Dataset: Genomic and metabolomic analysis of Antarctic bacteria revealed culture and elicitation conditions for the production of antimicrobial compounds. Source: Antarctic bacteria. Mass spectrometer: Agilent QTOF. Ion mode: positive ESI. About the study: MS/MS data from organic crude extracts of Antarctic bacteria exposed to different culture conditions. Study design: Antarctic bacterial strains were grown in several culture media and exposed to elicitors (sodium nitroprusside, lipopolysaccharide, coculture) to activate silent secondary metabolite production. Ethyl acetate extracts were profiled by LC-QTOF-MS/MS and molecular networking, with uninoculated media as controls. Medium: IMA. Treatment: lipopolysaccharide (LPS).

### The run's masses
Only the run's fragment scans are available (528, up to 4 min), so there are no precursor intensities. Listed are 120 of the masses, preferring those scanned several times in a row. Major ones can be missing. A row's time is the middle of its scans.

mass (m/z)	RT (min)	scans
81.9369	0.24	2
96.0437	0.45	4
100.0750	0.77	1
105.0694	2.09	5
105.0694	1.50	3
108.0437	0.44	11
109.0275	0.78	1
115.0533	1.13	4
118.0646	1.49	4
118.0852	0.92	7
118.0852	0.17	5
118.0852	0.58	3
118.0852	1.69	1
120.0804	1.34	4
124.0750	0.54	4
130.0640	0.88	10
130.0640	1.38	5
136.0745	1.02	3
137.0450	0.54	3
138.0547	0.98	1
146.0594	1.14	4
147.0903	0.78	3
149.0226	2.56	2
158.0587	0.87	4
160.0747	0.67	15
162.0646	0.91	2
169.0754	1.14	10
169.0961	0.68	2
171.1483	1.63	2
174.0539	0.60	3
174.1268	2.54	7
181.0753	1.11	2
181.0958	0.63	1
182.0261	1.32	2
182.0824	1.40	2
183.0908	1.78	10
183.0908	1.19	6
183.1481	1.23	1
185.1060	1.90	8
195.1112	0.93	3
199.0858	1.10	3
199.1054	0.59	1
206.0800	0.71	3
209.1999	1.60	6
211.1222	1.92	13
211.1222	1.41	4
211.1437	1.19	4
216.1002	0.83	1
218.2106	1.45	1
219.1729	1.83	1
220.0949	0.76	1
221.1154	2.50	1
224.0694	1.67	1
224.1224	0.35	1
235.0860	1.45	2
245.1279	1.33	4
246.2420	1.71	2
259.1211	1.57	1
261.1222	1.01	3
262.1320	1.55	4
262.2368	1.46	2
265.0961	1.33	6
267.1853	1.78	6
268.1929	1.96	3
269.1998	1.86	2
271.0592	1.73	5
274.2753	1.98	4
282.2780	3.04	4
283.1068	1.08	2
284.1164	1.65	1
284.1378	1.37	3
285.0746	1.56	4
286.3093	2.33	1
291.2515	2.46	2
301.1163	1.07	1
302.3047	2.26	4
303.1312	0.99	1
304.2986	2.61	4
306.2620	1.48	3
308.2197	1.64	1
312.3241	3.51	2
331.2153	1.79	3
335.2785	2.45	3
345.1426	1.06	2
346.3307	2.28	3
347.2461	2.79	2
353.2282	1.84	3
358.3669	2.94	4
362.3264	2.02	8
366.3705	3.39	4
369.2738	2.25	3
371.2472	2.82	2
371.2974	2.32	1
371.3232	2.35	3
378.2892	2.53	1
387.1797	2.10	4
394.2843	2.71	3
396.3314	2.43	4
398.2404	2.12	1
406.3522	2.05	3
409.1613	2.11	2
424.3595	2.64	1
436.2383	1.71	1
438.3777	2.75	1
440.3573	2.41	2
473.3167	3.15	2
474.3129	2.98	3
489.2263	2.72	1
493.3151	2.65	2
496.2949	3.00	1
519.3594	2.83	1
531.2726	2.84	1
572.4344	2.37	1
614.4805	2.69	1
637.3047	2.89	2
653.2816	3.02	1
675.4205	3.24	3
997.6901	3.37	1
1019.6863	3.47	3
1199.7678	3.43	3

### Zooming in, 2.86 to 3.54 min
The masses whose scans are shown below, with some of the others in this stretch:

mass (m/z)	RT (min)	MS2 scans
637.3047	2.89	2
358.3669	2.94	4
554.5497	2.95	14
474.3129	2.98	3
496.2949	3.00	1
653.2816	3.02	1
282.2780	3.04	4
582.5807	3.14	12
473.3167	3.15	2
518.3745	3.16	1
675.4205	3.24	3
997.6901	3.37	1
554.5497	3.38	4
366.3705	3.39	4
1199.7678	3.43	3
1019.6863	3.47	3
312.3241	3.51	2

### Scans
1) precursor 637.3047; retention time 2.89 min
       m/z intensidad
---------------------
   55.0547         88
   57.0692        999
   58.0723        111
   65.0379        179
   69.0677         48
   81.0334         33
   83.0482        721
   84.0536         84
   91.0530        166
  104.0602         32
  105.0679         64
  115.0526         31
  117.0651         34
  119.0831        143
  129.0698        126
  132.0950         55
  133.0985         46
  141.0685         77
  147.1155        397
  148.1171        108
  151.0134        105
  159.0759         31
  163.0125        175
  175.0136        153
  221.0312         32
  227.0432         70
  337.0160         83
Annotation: C23H46N6NaO13+ fits the precursor's mass; [M+Na]+ of C23H46N6O13. Structure not assigned.
Peak assignments: m/z 129.0698 C10H9+; m/z 83.0482 C5H7O+; m/z 65.0379 C5H5+; m/z 57.0692 C4H9+; m/z 55.0547 C4H7+

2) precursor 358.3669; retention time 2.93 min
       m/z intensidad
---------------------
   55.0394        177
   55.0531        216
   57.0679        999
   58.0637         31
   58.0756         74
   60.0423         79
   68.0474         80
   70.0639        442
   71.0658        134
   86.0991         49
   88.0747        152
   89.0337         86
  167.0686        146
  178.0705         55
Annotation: Composition C22H48NO2+; not identified further. This scan alone may not settle the call. Much of the strong signal is not assigned to this ion.

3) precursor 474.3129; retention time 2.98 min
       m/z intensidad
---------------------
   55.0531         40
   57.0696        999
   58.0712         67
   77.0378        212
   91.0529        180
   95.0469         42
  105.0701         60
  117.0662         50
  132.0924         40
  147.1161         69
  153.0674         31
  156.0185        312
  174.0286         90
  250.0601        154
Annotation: Tentative composition C28H45NO3P+.
Ranked candidates for C28H44NO3P [M+H]+: CC(C)(C)c1ccc(OP(N)(=O)Oc2ccc(C(C)(C)C)cc2C(C)(C)C)c(C(C)(C)C)c1 (in silico) (0.15); none of these (0.85)
Peak assignments: m/z 250.0601 C12H13NO3P+; m/z 147.1161 C11H15+; m/z 105.0701 C8H9+; m/z 91.0529 C7H7+; m/z 77.0378 C6H5+; m/z 57.0696 C4H9+; m/z 55.0531 C4H7+

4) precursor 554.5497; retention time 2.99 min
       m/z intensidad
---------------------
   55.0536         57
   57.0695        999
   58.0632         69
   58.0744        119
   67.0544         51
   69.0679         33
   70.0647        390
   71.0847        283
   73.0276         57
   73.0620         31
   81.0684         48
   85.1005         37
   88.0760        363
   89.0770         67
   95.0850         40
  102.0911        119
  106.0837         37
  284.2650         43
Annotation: Tentative composition C35H72NO3+.
Peak assignments: m/z 95.0850 C7H11+; m/z 81.0684 C6H9+; m/z 73.0276 C3H5O2+; m/z 71.0847 C5H11+; m/z 67.0544 C5H7+; m/z 57.0695 C4H9+; m/z 55.0536 C4H7+

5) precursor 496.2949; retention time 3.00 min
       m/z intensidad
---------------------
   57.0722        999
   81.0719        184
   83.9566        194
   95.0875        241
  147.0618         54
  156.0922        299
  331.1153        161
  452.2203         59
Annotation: Tentative composition C28H44NNaO3P+. This ion alone may not settle the call. Much of the strong signal is not assigned to this ion.

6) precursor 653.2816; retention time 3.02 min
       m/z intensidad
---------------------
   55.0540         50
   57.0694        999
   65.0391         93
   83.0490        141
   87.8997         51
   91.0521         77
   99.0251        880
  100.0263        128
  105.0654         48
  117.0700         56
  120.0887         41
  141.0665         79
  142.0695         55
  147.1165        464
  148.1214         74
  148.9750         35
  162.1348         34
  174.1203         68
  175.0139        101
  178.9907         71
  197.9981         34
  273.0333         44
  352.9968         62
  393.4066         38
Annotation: Formula only (level 4): C36H39F3N2O6, [M+H]+.
Peak assignments: m/z 105.0654 C3H9N2O2+; m/z 83.0490 C5H7O+; m/z 57.0694 C4H9+; m/z 55.0540 C4H7+

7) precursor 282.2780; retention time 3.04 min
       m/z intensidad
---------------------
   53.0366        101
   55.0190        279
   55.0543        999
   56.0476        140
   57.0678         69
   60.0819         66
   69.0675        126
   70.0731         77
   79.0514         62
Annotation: Composition C18H36NO+; not identified further. This scan alone may not settle the call.
Ranked candidates for C18H36NO [M]+: C=CC(=O)CCCCCCCCCCCC[N+](C)(C)C (in silico) (0.11); trimethyl-(13-methyl-12-oxotetradec-13-enyl)azanium, C=C(C)C(=O)CCCCCCCCCCC[N+](C)(C)C (0.03); none of these (0.86)
Peak assignments: m/z 60.0819 C3H10N+; m/z 55.0543 C4H7+; m/z 55.0190 C3H3O+

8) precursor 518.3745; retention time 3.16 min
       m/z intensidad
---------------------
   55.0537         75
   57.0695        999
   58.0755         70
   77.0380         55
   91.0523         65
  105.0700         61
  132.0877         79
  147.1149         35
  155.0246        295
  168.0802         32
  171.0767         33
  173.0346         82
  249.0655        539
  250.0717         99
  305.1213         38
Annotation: C31H53NO3P+; most likely C31H49O3P as [M+NH4]+. No structure assigned.
Peak assignments: m/z 249.0655 C13H14O3P+; m/z 173.0346 C7H10O3P+; m/z 105.0700 C8H9+; m/z 77.0380 C6H5+; m/z 57.0695 C4H9+; m/z 55.0537 C4H7+

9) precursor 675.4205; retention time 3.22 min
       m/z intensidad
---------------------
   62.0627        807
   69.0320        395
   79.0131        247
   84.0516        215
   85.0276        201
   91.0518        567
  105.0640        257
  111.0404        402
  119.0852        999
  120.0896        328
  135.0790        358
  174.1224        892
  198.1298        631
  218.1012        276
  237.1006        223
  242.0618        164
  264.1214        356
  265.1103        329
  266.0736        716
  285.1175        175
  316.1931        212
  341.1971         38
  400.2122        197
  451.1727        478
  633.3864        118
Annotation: Small ions: 119.0852 C9H11+, 105.0640 C3H9N2O2+.

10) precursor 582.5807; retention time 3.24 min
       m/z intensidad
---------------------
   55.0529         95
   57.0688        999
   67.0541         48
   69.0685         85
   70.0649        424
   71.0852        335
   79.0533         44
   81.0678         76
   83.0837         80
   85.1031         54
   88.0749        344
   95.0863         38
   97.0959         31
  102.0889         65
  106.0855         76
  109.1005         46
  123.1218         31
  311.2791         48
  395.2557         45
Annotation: Ranked ion formulas (unconfirmed): C37H76NO3+ 0.79. If right, neutral C37H75NO3, [M+H]+. Under C37H76NO3+: assigned product ions: 109.1005 C8H13+, 106.0855 C4H12NO2+, 88.0749 C4H10NO+, 83.0837 C6H11+, 79.0533 C6H7+, 71.0852 C5H11+, 70.0649 C4H8N+, 69.0685 C5H9+, 67.0541 C5H7+, 57.0688 C4H9+, 55.0529 C4H7+.

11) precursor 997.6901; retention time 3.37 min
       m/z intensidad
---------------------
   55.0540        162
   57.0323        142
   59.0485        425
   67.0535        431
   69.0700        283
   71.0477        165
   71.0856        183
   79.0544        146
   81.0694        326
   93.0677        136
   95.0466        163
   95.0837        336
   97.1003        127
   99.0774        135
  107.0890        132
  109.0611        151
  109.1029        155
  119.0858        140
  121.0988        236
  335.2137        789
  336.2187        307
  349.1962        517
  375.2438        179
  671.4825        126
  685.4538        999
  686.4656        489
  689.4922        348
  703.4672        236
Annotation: Tentative composition C57H98NaO12+.
Peak assignments: m/z 119.0858 C9H11+; m/z 109.0611 C5H10NaO+; m/z 97.1003 C7H13+; m/z 95.0466 C4H8NaO+; m/z 81.0694 C6H9+; m/z 79.0544 C6H7+; m/z 71.0856 C5H11+; m/z 71.0477 C4H7O+; m/z 69.0700 C5H9+; m/z 67.0535 C5H7+; m/z 59.0485 C3H7O+; m/z 57.0323 C3H5O+; m/z 55.0540 C4H7+

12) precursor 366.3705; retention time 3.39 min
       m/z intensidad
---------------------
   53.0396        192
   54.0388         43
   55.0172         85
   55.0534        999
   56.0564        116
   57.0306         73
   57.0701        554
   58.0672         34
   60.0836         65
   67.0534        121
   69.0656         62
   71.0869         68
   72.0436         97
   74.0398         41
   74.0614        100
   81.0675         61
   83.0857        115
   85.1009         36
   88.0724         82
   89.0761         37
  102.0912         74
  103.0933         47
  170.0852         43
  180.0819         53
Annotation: Ranked ion formulas (unconfirmed): C24H48NO+ 0.70. If right, neutral C24H47NO, [M+H]+. Under C24H48NO+: fragments: 102.0912 C5H12NO+, 83.0857 C6H11+, 74.0614 C3H8NO+, 72.0436 C3H6NO+, 71.0869 C5H11+, 67.0534 C5H7+, 57.0701 C4H9+, 55.0534 C4H7+, 55.0172 C3H3O+, 53.0396 C4H5+.

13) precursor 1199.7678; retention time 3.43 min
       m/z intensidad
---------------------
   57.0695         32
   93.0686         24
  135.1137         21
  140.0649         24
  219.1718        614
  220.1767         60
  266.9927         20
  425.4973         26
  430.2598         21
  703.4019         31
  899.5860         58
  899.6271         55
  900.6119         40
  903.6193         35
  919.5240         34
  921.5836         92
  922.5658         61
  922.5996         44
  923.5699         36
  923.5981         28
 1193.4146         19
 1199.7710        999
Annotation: Likely Antioxidant 1010, CC(C)(C)c1cc(CCC(=O)OCC(COC(=O)CCc2cc(C(C)(C)C)c(O)c(C(C)(C)C)c2)(COC(=O)CCc2cc(C(C)(C)C)c(O)c(C(C)(C)C)c2)COC(=O)CCc2cc(C(C)(C)C)c(O)c(C(C)(C)C)c2)cc(C(C)(C)C)c1O (C73H108O12, [M+Na]+).
Ranked candidates for C73H108O12 [M+Na]+: Antioxidant 1010, CC(C)(C)c1cc(CCC(=O)OCC(COC(=O)CCc2cc(C(C)(C)C)c(O)c(C(C)(C)C)c2)(COC(=O)CCc2cc(C(C)(C)C)c(O)c(C(C)(C)C)c2)COC(=O)CCc2cc(C(C)(C)C)c(O)c(C(C)(C)C)c2)cc(C(C)(C)C)c1O (0.87); none of these (0.13)
Peak assignments: m/z 1199.7710 C73H108NaO12+ precursor; m/z 57.0695 C4H9+ (*C(C)(C)C)

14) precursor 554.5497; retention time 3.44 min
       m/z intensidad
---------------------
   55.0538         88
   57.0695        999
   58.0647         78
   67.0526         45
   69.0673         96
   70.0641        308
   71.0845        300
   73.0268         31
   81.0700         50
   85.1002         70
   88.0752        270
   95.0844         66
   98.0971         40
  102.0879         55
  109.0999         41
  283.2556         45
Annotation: Tentative composition C35H72NO3+.
Peak assignments: m/z 109.0999 C8H13+; m/z 95.0844 C7H11+; m/z 85.1002 C6H13+; m/z 81.0700 C6H9+; m/z 71.0845 C5H11+; m/z 67.0526 C5H7+; m/z 57.0695 C4H9+; m/z 55.0538 C4H7+

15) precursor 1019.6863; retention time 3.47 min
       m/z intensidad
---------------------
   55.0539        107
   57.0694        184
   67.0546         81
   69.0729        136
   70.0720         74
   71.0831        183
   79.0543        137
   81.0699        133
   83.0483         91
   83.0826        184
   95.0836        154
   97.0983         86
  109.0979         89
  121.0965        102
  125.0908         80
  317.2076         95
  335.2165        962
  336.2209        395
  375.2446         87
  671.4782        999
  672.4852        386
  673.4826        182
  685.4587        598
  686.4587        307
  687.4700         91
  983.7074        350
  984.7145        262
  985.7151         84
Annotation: Mass differences fit HCl to 983.7074. Small ions: 81.0699 C6H9+, 79.0543 C6H7+, 67.0546 C5H7+, 57.0694 C4H9+, 55.0539 C4H7+.

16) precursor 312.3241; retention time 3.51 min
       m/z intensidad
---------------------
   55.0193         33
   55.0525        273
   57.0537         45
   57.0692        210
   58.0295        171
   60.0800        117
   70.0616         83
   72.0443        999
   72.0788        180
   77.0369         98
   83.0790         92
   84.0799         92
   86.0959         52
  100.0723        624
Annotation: C20H42NO+; most likely C20H41NO as [M+H]+. No structure assigned.
Peak assignments: m/z 86.0959 C5H12N+; m/z 84.0799 C5H10N+; m/z 72.0443 C3H6NO+; m/z 60.0800 C3H10N+; m/z 58.0295 C2H4NO+; m/z 57.0692 C4H9+; m/z 55.0525 C4H7+

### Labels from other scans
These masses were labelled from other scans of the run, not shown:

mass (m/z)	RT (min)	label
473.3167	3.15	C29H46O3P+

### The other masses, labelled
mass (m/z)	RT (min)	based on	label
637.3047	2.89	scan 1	probably C23H46N6O13 [M+Na]+
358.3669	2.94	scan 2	probably C22H48NO2+ (the spectrum may be mixed)
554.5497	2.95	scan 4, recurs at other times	tentatively C35H72NO3+ (perhaps background, or a peak's tail)
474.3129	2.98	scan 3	tentatively C28H45NO3P+
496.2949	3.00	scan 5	tentatively C28H44NNaO3P+ (the spectrum may be mixed)
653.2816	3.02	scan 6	probably C36H39F3N2O6 [M+H]+
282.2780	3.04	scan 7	probably C18H36NO+
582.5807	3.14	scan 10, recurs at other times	unknown (perhaps background, or a peak's tail)
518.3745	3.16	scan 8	probably C31H49O3P [M+NH4]+
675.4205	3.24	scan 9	unknown
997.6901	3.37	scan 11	tentatively C57H98NaO12+
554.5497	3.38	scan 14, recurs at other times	tentatively C35H72NO3+ (perhaps background, or a peak's tail)
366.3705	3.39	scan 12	unknown
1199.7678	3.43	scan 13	likely Antioxidant 1010, C73H108O12 [M+Na]+, usually a lab contaminant
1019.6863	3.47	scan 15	unknown
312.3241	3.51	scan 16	probably C20H41NO [M+H]+